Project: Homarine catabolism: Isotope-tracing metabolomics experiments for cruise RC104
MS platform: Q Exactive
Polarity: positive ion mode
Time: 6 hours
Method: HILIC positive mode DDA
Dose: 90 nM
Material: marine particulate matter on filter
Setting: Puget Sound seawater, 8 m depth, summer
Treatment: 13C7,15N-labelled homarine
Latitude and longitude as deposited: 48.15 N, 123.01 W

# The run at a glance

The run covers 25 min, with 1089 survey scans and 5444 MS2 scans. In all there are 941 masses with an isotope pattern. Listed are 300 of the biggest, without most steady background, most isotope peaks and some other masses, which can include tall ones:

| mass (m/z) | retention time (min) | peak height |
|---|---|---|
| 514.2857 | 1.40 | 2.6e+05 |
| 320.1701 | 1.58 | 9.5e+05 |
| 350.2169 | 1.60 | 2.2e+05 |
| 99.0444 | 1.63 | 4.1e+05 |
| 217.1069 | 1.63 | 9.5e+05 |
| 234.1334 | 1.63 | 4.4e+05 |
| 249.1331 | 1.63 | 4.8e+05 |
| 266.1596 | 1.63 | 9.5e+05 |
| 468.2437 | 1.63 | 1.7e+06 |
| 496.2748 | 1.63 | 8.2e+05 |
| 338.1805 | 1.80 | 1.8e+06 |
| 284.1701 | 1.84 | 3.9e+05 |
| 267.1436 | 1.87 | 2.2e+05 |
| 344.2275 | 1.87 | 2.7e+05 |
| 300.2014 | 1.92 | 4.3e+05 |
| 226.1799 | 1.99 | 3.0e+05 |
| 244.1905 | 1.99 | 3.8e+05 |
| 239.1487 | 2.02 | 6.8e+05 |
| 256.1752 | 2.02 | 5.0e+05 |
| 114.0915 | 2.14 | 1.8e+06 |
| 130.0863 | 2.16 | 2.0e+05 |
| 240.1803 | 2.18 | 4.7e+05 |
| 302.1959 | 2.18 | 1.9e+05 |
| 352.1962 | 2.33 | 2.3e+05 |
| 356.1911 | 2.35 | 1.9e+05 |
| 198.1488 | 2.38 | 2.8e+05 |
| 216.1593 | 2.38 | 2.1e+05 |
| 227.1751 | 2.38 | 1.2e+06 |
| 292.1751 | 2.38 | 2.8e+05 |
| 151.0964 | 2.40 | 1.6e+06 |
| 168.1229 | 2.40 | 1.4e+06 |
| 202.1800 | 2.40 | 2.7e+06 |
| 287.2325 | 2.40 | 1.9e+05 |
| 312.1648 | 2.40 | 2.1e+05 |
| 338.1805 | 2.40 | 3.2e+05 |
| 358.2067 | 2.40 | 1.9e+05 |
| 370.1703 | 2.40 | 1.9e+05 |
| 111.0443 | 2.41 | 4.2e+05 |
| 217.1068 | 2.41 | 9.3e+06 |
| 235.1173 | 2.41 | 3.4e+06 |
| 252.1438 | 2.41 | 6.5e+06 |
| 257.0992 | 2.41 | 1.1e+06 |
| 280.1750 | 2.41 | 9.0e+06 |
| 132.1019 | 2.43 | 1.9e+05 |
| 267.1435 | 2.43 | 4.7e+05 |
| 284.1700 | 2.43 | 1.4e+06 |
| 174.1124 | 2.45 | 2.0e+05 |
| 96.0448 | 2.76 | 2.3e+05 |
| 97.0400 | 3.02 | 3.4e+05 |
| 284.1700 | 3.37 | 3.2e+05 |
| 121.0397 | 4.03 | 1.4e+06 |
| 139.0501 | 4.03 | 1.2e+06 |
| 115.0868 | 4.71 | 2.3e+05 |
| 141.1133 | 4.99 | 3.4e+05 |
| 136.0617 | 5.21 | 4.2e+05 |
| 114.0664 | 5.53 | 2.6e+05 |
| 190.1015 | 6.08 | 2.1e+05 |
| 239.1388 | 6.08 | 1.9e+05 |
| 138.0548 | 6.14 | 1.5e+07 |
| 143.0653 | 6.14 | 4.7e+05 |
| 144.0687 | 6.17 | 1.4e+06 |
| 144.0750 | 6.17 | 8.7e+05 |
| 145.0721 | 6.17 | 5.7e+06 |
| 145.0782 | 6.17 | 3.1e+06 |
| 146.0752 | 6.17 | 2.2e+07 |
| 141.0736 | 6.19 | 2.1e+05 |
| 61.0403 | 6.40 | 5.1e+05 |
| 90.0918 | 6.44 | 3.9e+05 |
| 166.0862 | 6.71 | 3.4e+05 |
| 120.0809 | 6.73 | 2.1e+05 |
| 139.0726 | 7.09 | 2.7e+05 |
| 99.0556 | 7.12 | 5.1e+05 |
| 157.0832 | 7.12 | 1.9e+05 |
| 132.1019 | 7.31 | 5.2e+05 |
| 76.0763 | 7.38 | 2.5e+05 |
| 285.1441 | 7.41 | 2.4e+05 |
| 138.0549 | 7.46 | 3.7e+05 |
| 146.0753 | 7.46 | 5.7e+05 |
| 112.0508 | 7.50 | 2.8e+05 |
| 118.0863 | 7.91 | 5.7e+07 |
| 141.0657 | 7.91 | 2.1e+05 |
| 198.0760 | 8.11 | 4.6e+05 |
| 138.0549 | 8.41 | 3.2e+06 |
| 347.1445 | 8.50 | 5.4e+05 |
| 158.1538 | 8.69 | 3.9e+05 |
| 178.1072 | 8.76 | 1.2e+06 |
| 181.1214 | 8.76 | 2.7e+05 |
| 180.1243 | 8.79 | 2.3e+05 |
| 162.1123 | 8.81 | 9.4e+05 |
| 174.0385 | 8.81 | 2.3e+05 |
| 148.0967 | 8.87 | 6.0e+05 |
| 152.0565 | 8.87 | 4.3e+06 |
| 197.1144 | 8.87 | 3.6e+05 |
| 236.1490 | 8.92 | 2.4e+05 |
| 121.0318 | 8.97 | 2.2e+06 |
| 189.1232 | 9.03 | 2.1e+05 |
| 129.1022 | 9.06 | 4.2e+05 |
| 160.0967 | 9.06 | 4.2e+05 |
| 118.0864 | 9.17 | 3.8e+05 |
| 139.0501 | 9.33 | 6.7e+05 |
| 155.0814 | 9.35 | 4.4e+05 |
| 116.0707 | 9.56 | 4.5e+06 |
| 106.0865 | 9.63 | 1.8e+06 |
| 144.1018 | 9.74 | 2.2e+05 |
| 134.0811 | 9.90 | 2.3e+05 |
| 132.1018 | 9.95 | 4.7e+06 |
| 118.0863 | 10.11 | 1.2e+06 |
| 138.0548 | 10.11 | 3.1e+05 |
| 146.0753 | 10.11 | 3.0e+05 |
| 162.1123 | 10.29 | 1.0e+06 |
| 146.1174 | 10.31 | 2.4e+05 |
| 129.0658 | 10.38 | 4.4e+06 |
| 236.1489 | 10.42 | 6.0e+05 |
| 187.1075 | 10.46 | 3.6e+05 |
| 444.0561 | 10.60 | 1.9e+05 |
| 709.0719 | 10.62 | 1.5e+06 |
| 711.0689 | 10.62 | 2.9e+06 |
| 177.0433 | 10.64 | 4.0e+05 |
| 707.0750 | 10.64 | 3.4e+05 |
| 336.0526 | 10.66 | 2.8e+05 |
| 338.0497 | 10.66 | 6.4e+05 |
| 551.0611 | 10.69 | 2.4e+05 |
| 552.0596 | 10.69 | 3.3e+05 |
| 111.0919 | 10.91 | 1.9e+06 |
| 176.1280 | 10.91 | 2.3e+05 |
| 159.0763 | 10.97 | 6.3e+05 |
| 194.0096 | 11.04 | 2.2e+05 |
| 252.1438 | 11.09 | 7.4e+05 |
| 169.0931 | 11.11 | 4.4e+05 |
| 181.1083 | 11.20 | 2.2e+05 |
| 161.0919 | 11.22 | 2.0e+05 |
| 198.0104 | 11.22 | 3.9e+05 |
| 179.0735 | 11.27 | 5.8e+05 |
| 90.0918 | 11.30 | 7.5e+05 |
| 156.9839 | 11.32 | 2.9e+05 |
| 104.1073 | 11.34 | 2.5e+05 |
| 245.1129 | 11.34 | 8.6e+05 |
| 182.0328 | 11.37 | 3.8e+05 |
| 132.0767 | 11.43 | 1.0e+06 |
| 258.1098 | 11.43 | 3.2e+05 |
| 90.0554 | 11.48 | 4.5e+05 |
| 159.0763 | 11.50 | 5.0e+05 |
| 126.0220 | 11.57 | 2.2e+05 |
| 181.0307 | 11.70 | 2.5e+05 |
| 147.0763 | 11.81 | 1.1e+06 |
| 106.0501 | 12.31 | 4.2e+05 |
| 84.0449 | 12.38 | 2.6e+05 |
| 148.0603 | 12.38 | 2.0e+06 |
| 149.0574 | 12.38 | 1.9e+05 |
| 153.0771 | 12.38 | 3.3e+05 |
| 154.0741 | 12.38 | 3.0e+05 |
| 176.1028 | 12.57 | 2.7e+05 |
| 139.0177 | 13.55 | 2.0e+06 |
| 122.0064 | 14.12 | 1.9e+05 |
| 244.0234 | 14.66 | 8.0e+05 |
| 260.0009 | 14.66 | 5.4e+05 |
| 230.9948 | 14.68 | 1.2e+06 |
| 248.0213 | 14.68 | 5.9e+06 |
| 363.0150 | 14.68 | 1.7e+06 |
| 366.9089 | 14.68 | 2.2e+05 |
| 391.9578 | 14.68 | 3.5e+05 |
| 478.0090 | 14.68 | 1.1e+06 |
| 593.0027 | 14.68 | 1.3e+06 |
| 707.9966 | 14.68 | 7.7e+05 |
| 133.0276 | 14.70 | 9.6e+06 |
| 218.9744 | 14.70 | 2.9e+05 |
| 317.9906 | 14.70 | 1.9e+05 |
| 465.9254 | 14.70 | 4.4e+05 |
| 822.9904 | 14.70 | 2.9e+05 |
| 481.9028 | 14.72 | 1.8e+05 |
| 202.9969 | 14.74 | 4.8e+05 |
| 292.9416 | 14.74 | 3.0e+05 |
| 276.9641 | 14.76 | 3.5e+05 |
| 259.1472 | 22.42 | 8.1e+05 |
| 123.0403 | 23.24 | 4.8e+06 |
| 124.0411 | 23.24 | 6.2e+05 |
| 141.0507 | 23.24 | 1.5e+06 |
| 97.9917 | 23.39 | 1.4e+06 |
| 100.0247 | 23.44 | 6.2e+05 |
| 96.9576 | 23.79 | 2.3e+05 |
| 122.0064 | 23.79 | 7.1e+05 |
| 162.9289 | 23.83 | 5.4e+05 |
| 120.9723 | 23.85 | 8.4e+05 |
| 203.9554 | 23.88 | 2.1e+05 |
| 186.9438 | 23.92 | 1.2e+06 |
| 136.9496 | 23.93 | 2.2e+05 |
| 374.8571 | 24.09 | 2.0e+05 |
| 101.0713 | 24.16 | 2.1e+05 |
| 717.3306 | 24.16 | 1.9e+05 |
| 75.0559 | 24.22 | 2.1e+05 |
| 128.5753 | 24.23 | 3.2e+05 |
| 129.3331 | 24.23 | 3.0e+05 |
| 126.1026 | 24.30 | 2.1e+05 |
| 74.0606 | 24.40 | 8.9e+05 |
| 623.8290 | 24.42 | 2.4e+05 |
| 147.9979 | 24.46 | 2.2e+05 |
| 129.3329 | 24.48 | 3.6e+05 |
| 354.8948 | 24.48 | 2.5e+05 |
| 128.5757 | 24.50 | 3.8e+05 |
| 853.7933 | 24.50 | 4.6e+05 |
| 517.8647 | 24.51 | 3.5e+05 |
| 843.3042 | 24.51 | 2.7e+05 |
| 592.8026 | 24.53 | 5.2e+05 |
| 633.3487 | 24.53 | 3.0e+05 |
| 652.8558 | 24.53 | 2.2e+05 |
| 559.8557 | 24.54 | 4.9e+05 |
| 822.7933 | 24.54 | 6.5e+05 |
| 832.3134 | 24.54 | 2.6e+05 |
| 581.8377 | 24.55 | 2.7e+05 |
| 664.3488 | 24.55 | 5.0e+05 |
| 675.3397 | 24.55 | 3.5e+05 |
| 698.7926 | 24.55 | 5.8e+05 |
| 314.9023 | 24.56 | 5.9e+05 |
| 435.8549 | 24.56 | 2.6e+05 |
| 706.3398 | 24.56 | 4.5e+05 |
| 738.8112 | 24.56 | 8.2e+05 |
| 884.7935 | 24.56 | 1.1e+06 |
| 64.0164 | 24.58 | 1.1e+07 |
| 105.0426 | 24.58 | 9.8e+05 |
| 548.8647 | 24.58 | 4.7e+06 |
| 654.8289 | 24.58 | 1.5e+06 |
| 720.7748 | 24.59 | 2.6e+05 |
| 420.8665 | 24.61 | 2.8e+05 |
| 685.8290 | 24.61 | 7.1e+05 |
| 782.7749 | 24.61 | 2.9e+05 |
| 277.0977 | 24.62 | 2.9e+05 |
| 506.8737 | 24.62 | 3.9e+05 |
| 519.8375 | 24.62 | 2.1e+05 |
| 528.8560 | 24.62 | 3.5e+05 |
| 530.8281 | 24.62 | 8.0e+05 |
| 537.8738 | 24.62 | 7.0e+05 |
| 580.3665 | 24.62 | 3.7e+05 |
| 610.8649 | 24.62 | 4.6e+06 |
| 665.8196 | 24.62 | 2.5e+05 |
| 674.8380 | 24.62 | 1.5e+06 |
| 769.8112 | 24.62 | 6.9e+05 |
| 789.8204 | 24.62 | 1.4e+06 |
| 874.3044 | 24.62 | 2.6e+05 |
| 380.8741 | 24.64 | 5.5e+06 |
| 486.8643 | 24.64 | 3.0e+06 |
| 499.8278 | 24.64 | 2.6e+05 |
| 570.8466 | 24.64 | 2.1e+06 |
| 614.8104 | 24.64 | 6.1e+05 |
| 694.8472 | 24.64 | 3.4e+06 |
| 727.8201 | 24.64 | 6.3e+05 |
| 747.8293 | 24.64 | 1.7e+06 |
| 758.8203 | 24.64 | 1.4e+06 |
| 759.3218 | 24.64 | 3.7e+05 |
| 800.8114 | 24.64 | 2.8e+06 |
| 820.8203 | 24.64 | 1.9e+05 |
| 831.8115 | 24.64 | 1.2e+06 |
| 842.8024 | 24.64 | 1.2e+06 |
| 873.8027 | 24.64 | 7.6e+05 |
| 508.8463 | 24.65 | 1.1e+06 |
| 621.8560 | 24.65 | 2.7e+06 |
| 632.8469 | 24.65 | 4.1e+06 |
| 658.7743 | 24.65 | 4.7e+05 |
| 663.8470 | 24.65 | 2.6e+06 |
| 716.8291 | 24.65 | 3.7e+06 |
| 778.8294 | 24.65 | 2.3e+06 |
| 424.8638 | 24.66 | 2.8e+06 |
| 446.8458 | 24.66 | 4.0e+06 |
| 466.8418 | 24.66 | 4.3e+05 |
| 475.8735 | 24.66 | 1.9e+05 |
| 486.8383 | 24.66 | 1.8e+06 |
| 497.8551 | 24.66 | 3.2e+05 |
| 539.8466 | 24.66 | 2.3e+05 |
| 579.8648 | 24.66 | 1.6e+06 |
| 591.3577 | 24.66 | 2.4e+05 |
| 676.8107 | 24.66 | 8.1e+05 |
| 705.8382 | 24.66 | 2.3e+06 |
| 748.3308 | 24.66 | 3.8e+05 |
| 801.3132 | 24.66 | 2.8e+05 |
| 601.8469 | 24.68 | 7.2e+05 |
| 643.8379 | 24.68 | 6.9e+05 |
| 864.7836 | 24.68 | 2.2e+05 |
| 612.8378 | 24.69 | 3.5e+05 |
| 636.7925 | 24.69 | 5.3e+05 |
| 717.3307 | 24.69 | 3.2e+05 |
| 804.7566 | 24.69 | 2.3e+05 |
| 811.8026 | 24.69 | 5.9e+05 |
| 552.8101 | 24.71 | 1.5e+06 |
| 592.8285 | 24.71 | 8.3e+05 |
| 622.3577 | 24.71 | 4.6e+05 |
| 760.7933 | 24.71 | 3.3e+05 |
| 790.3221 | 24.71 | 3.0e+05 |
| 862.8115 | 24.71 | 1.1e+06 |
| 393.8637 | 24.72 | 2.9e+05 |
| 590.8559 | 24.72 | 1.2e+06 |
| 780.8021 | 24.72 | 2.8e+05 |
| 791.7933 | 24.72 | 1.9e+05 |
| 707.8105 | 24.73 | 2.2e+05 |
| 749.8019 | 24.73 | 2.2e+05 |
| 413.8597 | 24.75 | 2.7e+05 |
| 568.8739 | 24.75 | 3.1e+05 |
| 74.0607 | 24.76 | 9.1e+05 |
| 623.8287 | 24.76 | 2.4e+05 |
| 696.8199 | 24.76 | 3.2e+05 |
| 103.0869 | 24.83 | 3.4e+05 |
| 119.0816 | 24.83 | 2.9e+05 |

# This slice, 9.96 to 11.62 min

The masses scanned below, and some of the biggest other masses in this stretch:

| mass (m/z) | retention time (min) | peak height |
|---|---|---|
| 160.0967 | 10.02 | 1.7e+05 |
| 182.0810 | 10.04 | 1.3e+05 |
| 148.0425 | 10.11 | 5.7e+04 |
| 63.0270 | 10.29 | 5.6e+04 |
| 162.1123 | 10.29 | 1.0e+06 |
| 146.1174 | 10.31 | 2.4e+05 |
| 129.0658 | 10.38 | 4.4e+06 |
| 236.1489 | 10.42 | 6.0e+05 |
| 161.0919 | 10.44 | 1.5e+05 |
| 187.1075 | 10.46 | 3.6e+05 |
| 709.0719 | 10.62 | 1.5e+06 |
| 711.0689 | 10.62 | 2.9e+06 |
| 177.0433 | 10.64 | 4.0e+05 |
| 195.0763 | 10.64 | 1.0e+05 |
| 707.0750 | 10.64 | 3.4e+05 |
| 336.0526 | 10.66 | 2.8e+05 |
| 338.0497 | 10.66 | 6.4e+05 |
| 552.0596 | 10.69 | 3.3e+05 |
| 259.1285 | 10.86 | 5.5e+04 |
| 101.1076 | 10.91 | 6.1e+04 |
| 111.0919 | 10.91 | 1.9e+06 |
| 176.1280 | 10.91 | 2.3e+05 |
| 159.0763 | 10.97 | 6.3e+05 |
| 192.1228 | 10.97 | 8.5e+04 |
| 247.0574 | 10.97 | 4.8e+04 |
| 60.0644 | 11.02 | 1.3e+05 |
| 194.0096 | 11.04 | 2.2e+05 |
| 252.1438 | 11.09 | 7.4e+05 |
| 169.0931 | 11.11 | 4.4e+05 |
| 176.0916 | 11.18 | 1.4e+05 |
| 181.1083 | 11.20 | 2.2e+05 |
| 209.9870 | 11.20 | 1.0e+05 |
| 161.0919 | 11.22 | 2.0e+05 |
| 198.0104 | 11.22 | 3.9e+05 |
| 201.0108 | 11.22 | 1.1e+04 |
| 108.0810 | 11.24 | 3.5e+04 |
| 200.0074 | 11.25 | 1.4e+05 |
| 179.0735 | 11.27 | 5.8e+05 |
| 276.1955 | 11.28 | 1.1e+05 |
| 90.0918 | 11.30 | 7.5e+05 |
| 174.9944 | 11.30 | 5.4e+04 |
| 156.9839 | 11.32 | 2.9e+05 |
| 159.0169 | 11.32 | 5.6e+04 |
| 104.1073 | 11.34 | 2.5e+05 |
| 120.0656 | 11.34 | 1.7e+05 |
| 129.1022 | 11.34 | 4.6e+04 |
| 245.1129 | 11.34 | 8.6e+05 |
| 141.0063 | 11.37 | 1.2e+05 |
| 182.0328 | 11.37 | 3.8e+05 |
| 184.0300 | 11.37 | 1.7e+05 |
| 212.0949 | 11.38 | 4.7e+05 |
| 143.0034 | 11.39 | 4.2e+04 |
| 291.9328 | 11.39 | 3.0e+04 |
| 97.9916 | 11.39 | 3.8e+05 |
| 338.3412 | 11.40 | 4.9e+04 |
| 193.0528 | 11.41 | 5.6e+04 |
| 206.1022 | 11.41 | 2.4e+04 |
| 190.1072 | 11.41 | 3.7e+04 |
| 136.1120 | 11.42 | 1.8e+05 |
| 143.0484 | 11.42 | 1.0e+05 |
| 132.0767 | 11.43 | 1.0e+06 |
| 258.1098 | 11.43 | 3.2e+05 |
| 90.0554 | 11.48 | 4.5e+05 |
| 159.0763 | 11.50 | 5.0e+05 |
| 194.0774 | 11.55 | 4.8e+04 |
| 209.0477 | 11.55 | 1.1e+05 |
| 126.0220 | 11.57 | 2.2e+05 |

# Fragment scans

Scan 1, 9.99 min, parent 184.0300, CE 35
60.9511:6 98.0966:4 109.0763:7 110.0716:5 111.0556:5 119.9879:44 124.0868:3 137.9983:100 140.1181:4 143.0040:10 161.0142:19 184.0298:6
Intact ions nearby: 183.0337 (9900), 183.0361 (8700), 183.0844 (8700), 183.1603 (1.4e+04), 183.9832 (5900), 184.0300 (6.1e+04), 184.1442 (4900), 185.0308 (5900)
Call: Small ions: 111.0556 C5H7N2O+. No confident formula. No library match.

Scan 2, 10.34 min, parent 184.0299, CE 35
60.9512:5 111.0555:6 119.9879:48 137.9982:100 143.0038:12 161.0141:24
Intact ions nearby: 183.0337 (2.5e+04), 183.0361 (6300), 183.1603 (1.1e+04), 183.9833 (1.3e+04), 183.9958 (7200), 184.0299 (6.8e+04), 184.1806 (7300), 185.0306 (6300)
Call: Likely iron adduct ion: FeC6H12N2O+. This scan alone may not settle the call. Confidence 0.71.

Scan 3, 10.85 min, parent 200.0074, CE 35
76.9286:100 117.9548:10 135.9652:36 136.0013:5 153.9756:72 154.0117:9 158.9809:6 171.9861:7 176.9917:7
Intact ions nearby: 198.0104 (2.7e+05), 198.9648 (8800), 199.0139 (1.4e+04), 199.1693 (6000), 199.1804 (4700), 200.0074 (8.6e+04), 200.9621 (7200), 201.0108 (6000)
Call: Reads as inorganic or metal-containing ion. Confidence 0.80.

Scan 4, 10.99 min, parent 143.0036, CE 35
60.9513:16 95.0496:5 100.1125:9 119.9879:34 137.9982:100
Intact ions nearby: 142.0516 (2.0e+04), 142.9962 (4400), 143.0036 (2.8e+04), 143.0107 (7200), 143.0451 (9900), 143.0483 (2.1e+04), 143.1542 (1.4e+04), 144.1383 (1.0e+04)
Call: No confident formula. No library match. The spectrum may be mixed.

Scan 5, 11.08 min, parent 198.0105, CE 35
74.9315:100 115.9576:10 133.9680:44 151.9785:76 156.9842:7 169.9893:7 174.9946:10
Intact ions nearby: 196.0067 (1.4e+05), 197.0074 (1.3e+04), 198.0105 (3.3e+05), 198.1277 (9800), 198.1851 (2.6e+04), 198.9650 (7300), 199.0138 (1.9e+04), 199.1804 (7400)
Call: Reads as inorganic or metal-containing ion. Confidence 0.80.

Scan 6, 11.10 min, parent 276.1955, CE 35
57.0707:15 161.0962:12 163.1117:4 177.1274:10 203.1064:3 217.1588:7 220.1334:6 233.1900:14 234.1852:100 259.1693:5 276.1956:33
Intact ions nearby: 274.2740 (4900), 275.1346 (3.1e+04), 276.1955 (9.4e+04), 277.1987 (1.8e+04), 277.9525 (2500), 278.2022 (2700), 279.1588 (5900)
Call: The ion is C17H26NO2+. Confidence 0.93.
Fragment ions: 57.0707 C4H9+; 161.0962 C11H13O+; 177.1274 C12H17O+ (C5H9NO lost); 217.1588 C15H21O+ (C2H5NO lost); 220.1334 C13H18NO2+ (C4H8 lost); 233.1900 C16H25O+ (HNCO lost); 234.1852 C15H24NO+ (C2H2O lost); 259.1693 C17H23O2+ (NH3 lost); 276.1956 C17H26NO2+ precursor
Ranked candidates for C17H25NO2 [M+H]+: CC(C)(C)c1cc(C2CC(=O)N2)cc(C(C)(C)C)c1O (in silico): 10%; 3-(3,5-ditert-butyl-2-hydroxyphenyl)prop-2-enamide, CC(C)(C)c1cc(C=CC(N)=O)c(O)c(C(C)(C)C)c1: 3%; other: 87%

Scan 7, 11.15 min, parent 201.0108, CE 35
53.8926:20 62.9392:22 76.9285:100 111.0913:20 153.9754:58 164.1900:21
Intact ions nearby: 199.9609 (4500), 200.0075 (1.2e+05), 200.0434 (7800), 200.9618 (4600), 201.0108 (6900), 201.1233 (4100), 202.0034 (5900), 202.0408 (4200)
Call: Reads as inorganic or metal-containing ion. Confidence 0.65. The spectrum may be mixed.

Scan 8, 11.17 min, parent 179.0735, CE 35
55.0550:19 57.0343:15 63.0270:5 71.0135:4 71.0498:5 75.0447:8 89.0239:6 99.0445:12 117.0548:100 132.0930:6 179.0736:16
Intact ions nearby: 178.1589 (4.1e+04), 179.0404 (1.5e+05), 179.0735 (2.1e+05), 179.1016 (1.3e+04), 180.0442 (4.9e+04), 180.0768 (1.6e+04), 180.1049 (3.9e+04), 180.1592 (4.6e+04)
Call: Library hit: C[S+](C)CCC(O)CC(=O)[O-]; C7H14O3S; [M+H]+. Isomers are not excluded.
Fragment ions: 55.0550 C4H7+; 57.0343 C3H5O+; 63.0270 C2H7S+; 71.0135 C3H3O2+; 71.0498 C4H7O+; 75.0447 C3H7O2+; 89.0239 C3H5O3+ (C4H10S lost); 99.0445 C5H7O2+; 117.0548 C5H9O3+ (C2H6S lost); 179.0736 C7H15O3S+ precursor

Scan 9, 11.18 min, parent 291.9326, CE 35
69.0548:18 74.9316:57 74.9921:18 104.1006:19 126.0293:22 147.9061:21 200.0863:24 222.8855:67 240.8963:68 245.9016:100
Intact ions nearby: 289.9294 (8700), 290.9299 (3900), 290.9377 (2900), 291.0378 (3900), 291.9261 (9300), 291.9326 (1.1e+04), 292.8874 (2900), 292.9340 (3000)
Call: Reads as inorganic or metal-containing ion. Confidence 0.65.

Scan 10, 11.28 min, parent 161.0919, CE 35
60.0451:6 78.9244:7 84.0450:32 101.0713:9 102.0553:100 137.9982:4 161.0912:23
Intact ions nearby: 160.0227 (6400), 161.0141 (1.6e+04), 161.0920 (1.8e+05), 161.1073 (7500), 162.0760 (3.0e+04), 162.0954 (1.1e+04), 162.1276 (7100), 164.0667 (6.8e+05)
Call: C6H13N2O3+; most likely C6H12N2O3 as [M+H]+. No structure assigned. Confidence 0.98.
Fragment ions: 60.0451 C2H6NO+; 84.0450 C4H6NO+ (C2H7NO2 lost); 101.0713 C4H9N2O+ (C2H4O2 lost); 102.0553 C4H8NO2+ (C2H5NO lost); 161.0912 C6H13N2O3+ precursor
Ranked candidates for C6H12N2O3 [M+H]+: 3-[(3-amino-3-oxopropyl)amino]propanoic acid, NC(=O)CCNCCC(=O)O (in silico): 6%; 2-[(4-amino-4-oxobutan-2-yl)amino]acetic acid, CC(CC(N)=O)NCC(=O)O: 4%; other: 90%

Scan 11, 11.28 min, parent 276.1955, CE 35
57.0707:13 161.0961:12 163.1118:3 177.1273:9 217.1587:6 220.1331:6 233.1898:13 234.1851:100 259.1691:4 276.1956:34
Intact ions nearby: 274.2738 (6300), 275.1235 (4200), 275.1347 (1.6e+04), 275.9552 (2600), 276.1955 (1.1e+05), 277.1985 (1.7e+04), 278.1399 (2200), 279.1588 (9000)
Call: The ion is C17H26NO2+. Confidence 0.93.
Fragment ions: 57.0707 C4H9+; 161.0961 C11H13O+; 177.1273 C12H17O+ (C5H9NO lost); 217.1587 C15H21O+ (C2H5NO lost); 220.1331 C13H18NO2+ (C4H8 lost); 233.1898 C16H25O+ (HNCO lost); 234.1851 C15H24NO+ (C2H2O lost); 259.1691 C17H23O2+ (NH3 lost); 276.1956 C17H26NO2+ precursor
Ranked candidates for C17H25NO2 [M+H]+: CC(C)(C)c1cc(C2CC(=O)N2)cc(C(C)(C)C)c1O (in silico): 10%; 3-(3,5-ditert-butyl-2-hydroxyphenyl)prop-2-enamide, CC(C)(C)c1cc(C=CC(N)=O)c(O)c(C(C)(C)C)c1: 3%; other: 87%

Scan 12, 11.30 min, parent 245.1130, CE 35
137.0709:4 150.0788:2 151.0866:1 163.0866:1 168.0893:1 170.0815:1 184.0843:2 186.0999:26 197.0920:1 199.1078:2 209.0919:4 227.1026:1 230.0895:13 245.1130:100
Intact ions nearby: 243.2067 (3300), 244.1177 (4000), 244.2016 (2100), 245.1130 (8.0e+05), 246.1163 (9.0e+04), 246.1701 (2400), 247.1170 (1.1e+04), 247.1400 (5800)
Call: Likely Palythine, COC1=C(NCC(=O)O)CC(O)(CO)CC1=N (C10H16N2O5, [M+H]+). Confidence 0.79. Class: Carboxylic acids and derivatives.
Fragment ions: 137.0709 C7H9N2O+; 151.0866 C8H11N2O+ (C2H6O4 lost); 197.0920 C9H13N2O3+ (CH4O2 lost); 199.1078 C9H15N2O3+ (CH2O2 lost); 209.0919 C10H13N2O3+ (2 H2O lost); 227.1026 C10H15N2O4+ (H2O lost); 230.0895 C9H14N2O5+•; 245.1130 C10H17N2O5+ precursor
Ranked candidates for C10H16N2O5 [M+H]+: Palythine, COC1=C(NCC(=O)O)CC(O)(CO)CC1=N: 79%; other: 21%

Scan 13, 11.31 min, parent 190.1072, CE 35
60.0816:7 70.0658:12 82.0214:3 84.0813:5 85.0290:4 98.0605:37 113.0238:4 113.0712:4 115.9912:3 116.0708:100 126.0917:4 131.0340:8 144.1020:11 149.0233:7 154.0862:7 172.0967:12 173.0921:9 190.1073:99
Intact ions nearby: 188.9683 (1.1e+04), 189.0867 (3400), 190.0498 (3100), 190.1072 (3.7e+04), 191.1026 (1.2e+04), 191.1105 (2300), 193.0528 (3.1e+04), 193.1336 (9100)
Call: The ion is C8H16NO4+. Confidence 1.00. Class: Carboxylic acids and derivatives.
Fragment ions: 60.0816 C3H10N+; 70.0658 C4H8N+; 84.0813 C5H10N+; 98.0605 C5H8NO+ (C3H8O3 lost); 116.0708 C5H10NO2+ (C3H6O2 lost); 131.0340 C5H7O4+ (C3H9N lost); 144.1020 C7H14NO2+ (CH2O2 lost); 154.0862 C8H12NO2+ (2 H2O lost); 172.0967 C8H14NO3+ (H2O lost); 190.1073 C8H16NO4+ precursor

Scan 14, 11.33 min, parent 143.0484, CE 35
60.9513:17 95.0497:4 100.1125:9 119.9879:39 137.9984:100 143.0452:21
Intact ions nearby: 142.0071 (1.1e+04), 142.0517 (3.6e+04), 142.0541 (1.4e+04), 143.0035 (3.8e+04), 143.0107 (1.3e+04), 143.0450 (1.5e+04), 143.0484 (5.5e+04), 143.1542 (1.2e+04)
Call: The ion is C2H11N2O3S+. Another ion of the same compound would help confirm this. Some main peaks are unassigned, so the spectrum may be mixed. The spectrum may be mixed.

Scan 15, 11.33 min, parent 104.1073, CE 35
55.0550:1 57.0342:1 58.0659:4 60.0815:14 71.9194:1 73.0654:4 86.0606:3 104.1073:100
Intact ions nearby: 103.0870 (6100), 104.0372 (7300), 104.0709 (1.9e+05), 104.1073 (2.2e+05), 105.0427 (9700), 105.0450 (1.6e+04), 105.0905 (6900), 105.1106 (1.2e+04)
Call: [M]+ of C5H14NO; a weak lead is Choline, C[N+](C)(C)CCO or something close to it. Confidence 0.59.
Fragment ions: 55.0550 C4H7+; 57.0342 C3H5O+; 58.0659 C3H8N+ (C2H6O lost); 60.0815 C3H10N+ (C2H4O lost); 73.0654 C4H9O+ (CH5N lost); 104.1073 C5H14NO+ precursor
Ranked candidates for C5H14NO [M]+: Choline, C[N+](C)(C)CCO: 44%; other: 56%

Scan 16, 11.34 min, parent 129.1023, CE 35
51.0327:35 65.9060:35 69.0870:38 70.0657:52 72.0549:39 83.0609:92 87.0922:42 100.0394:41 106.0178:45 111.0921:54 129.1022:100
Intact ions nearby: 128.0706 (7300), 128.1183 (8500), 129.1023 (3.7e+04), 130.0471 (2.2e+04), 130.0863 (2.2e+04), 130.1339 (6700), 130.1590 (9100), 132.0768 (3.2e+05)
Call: The ion is C6H13N2O+. Confidence 0.95.
Fragment ions: 70.0657 C4H8N+ (C2H5NO lost); 83.0609 C4H7N2+ (C2H6O lost); 87.0922 C4H11N2+ (C2H2O lost); 111.0921 C6H11N2+ (H2O lost); 129.1022 C6H13N2O+ precursor

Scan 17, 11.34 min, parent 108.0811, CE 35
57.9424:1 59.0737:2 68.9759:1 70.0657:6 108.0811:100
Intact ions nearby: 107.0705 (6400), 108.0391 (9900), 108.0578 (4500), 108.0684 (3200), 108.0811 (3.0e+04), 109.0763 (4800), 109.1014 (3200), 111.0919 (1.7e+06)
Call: Best ion formula, uncertain: C7H10N+. This scan alone may not settle the call. Confidence 0.79.
Fragment ions: 70.0657 C4H8N+ (C3H2 lost); 108.0811 C7H10N+ precursor
Ranked candidates: 1-azabicyclo[3.2.1]octa-2,5-diene, C1=CN2CC=C(C1)C2 as [M+H]+: 20%; 2-Ethyl-4,5-dimethyloxazole, CCc1nc(C)c(C)o1 as [M+H-H2O]+: 5%; other: 75%

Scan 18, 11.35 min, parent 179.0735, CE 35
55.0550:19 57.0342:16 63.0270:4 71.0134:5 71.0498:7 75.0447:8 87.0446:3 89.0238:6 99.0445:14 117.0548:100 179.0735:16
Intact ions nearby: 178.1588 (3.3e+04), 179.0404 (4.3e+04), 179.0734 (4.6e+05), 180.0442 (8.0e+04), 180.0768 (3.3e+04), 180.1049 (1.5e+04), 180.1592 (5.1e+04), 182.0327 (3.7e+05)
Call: Level 2: C7H14O3S | [M+H]+ | C(C(=O)[O-])C(O)CC[S+](C)C A positional isomer or stereoisomer could give the same spectrum. (Organic acids and derivatives > Hydroxy acids and derivatives).
Fragment ions: 55.0550 C4H7+; 57.0342 C3H5O+; 63.0270 C2H7S+; 71.0134 C3H3O2+; 71.0498 C4H7O+; 75.0447 C3H7O2+; 87.0446 C4H7O2+ (C3H8OS lost); 89.0238 C3H5O3+ (C4H10S lost); 99.0445 C5H7O2+; 117.0548 C5H9O3+ (C2H6S lost); 179.0735 C7H15O3S+ precursor

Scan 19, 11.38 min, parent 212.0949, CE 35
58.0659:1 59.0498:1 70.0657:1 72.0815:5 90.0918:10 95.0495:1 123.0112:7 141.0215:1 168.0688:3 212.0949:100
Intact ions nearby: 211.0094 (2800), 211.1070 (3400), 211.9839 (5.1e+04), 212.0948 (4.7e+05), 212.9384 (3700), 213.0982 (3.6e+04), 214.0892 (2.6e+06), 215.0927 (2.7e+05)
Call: The ion is C7H18NO4S+. Confidence 1.00. Class: Organic sulfonic acids and derivatives.
Fragment ions: 58.0659 C3H8N+; 59.0498 C3H7O+; 70.0657 C4H8N+; 72.0815 C4H10N+; 90.0918 C4H12NO+; 95.0495 C6H7O+; 123.0112 C3H7O3S+ (C4H11NO lost); 141.0215 C3H9O4S+ (C4H9N lost); 168.0688 C5H14NO3S+ (C2H4O lost); 212.0949 C7H18NO4S+ precursor

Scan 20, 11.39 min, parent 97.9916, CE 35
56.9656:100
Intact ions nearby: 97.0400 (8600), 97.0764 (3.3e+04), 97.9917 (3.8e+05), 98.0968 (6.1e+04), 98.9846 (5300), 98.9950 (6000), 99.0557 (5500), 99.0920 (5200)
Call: Reads as inorganic or metal-containing ion. Confidence 0.80.

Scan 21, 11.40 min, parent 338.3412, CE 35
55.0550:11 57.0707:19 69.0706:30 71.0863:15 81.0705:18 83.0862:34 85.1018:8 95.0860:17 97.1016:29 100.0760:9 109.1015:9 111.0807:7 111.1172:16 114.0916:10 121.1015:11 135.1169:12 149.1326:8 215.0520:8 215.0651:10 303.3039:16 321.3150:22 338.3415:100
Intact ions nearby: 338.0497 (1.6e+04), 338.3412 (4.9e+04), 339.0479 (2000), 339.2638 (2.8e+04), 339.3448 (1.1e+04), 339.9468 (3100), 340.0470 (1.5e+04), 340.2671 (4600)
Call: Likely the lipid FA 22:1 amide (C22H43NO, [M+H]+). Confidence 0.85.
Fragment ions: 55.0550 C4H7+; 57.0707 C4H9+; 69.0706 C5H9+; 71.0863 C5H11+; 81.0705 C6H9+; 83.0862 C6H11+; 85.1018 C6H13+; 95.0860 C7H11+; 97.1016 C7H13+; 100.0760 C5H10NO+; 109.1015 C8H13+; 111.0807 C7H11O+; 111.1172 C8H15+; 114.0916 C6H12NO+; 121.1015 C9H13+; 135.1169 C10H15+; 149.1326 C11H17+; 321.3150 C22H41O+ (NH3 lost); 338.3415 C22H44NO+ precursor

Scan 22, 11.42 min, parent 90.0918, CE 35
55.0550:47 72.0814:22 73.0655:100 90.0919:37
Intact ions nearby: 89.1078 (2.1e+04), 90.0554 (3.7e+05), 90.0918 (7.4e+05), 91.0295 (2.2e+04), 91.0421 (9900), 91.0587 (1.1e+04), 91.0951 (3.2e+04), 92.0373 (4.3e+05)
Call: Precursor loses NH3 to 73.0655, H2O to 72.0814, H2O + NH3 to 55.0550. No confident formula. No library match.

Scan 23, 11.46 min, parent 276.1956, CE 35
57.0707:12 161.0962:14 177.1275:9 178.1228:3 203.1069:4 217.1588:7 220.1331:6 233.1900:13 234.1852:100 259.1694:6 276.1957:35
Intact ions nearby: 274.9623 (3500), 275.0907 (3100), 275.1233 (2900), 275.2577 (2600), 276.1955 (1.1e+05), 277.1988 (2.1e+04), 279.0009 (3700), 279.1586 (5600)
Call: The ion is C17H26NO2+. Confidence 0.93.
Fragment ions: 57.0707 C4H9+; 161.0962 C11H13O+; 177.1275 C12H17O+ (C5H9NO lost); 217.1588 C15H21O+ (C2H5NO lost); 220.1331 C13H18NO2+ (C4H8 lost); 233.1900 C16H25O+ (HNCO lost); 234.1852 C15H24NO+ (C2H2O lost); 259.1694 C17H23O2+ (NH3 lost); 276.1957 C17H26NO2+ precursor

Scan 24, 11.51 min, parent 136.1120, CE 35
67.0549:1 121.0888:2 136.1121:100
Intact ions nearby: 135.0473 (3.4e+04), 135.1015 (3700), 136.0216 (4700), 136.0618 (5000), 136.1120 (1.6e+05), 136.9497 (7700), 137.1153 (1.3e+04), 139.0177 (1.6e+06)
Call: The ion is C9H14N+. Confidence 1.00.
Fragment ions: 67.0549 C5H7+ (C4H7N lost); 121.0888 C8H11N+•; 136.1121 C9H14N+ precursor

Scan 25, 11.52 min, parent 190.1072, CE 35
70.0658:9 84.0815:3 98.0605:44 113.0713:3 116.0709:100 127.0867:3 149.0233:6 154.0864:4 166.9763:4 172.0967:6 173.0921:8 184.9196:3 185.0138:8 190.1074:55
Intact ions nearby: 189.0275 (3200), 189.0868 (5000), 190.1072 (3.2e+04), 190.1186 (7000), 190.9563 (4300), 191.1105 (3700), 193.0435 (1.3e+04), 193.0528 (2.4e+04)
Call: The ion is C8H16NO4+. Confidence 1.00. Class: Carboxylic acids and derivatives.
Fragment ions: 70.0658 C4H8N+; 98.0605 C5H8NO+ (C3H8O3 lost); 116.0709 C5H10NO2+ (C3H6O2 lost); 154.0864 C8H12NO2+ (2 H2O lost); 172.0967 C8H14NO3+ (H2O lost); 190.1074 C8H16NO4+ precursor

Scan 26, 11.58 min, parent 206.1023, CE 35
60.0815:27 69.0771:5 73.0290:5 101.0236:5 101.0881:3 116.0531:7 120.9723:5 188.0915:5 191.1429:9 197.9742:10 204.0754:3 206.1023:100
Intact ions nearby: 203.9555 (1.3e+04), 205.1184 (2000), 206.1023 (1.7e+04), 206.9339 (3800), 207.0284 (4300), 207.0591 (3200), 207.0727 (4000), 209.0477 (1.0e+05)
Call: Best ion formula, uncertain: C8H16NO5+.

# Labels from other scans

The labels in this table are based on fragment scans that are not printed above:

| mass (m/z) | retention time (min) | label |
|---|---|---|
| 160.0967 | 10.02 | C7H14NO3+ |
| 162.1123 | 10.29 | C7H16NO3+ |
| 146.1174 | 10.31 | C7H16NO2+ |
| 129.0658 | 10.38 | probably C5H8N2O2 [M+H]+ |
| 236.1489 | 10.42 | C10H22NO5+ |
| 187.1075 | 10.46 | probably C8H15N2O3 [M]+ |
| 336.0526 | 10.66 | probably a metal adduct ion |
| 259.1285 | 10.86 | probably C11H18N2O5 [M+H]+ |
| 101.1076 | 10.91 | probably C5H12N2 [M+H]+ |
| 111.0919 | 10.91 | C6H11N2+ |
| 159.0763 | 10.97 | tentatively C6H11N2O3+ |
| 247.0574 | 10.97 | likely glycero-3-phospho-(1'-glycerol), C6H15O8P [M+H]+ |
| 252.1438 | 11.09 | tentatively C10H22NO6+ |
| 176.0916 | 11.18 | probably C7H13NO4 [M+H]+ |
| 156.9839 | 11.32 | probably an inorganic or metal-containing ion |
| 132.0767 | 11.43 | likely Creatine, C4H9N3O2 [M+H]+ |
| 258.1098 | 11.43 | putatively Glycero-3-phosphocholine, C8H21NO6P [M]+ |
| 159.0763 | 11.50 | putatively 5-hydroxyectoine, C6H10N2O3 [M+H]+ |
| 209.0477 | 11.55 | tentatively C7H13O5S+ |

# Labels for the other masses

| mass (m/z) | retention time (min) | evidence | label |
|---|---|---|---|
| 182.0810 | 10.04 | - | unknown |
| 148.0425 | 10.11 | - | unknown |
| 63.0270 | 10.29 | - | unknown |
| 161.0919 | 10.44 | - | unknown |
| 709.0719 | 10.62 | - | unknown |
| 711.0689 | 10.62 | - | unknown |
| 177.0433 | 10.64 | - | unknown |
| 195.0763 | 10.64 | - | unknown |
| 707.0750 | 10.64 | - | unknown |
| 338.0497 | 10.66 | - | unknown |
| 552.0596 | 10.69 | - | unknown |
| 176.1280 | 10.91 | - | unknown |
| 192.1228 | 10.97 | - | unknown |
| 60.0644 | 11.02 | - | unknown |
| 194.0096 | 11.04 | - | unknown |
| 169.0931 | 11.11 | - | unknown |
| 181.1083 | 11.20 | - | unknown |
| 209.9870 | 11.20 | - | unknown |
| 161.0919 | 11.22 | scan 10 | probably C6H12N2O3 [M+H]+ |
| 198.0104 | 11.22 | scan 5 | probably an inorganic or metal-containing ion |
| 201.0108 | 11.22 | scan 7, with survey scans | probably an isotope peak of 198.0104 |
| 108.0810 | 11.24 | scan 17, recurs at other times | tentatively C7H10N+ (perhaps background, or a peak's tail) |
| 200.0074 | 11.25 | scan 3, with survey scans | probably an isotope peak of 198.0104 |
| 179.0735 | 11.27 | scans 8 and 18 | putatively C[S+](C)CCC(O)CC(=O)[O-], C7H14O3S [M+H]+ |
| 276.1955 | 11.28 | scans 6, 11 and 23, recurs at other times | C17H26NO2+ (perhaps background, or a peak's tail) |
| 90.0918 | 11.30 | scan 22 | unknown |
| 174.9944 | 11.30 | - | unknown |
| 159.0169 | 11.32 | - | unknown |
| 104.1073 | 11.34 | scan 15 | tentatively Choline or an isomer, C5H14NO [M]+ |
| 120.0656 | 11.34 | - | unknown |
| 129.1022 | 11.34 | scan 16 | C6H13N2O+ |
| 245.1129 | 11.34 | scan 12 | likely Palythine, C10H16N2O5 [M+H]+ |
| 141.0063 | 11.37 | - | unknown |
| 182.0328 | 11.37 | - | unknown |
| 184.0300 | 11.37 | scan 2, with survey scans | probably an isotope peak of 182.0328 |
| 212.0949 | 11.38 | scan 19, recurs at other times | C7H18NO4S+ (perhaps background, or a peak's tail) |
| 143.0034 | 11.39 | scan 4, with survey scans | probably an isotope peak of 141.0063 |
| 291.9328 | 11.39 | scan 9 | probably an inorganic or metal-containing ion |
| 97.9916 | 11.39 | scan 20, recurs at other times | probably an inorganic or metal-containing ion (perhaps background, or a peak's tail) |
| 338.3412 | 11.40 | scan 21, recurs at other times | likely FA 22:1 amide, C22H43NO [M+H]+, usually a lab contaminant (perhaps background, or a peak's tail) |
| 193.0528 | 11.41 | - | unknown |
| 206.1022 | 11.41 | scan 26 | tentatively C8H16NO5+ |
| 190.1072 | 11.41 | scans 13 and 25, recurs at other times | C8H16NO4+ (perhaps background, or a peak's tail) |
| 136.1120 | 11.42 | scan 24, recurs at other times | C9H14N+ (perhaps background, or a peak's tail) |
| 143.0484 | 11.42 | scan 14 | probably C2H11N2O3S+ (the spectrum may be mixed) |
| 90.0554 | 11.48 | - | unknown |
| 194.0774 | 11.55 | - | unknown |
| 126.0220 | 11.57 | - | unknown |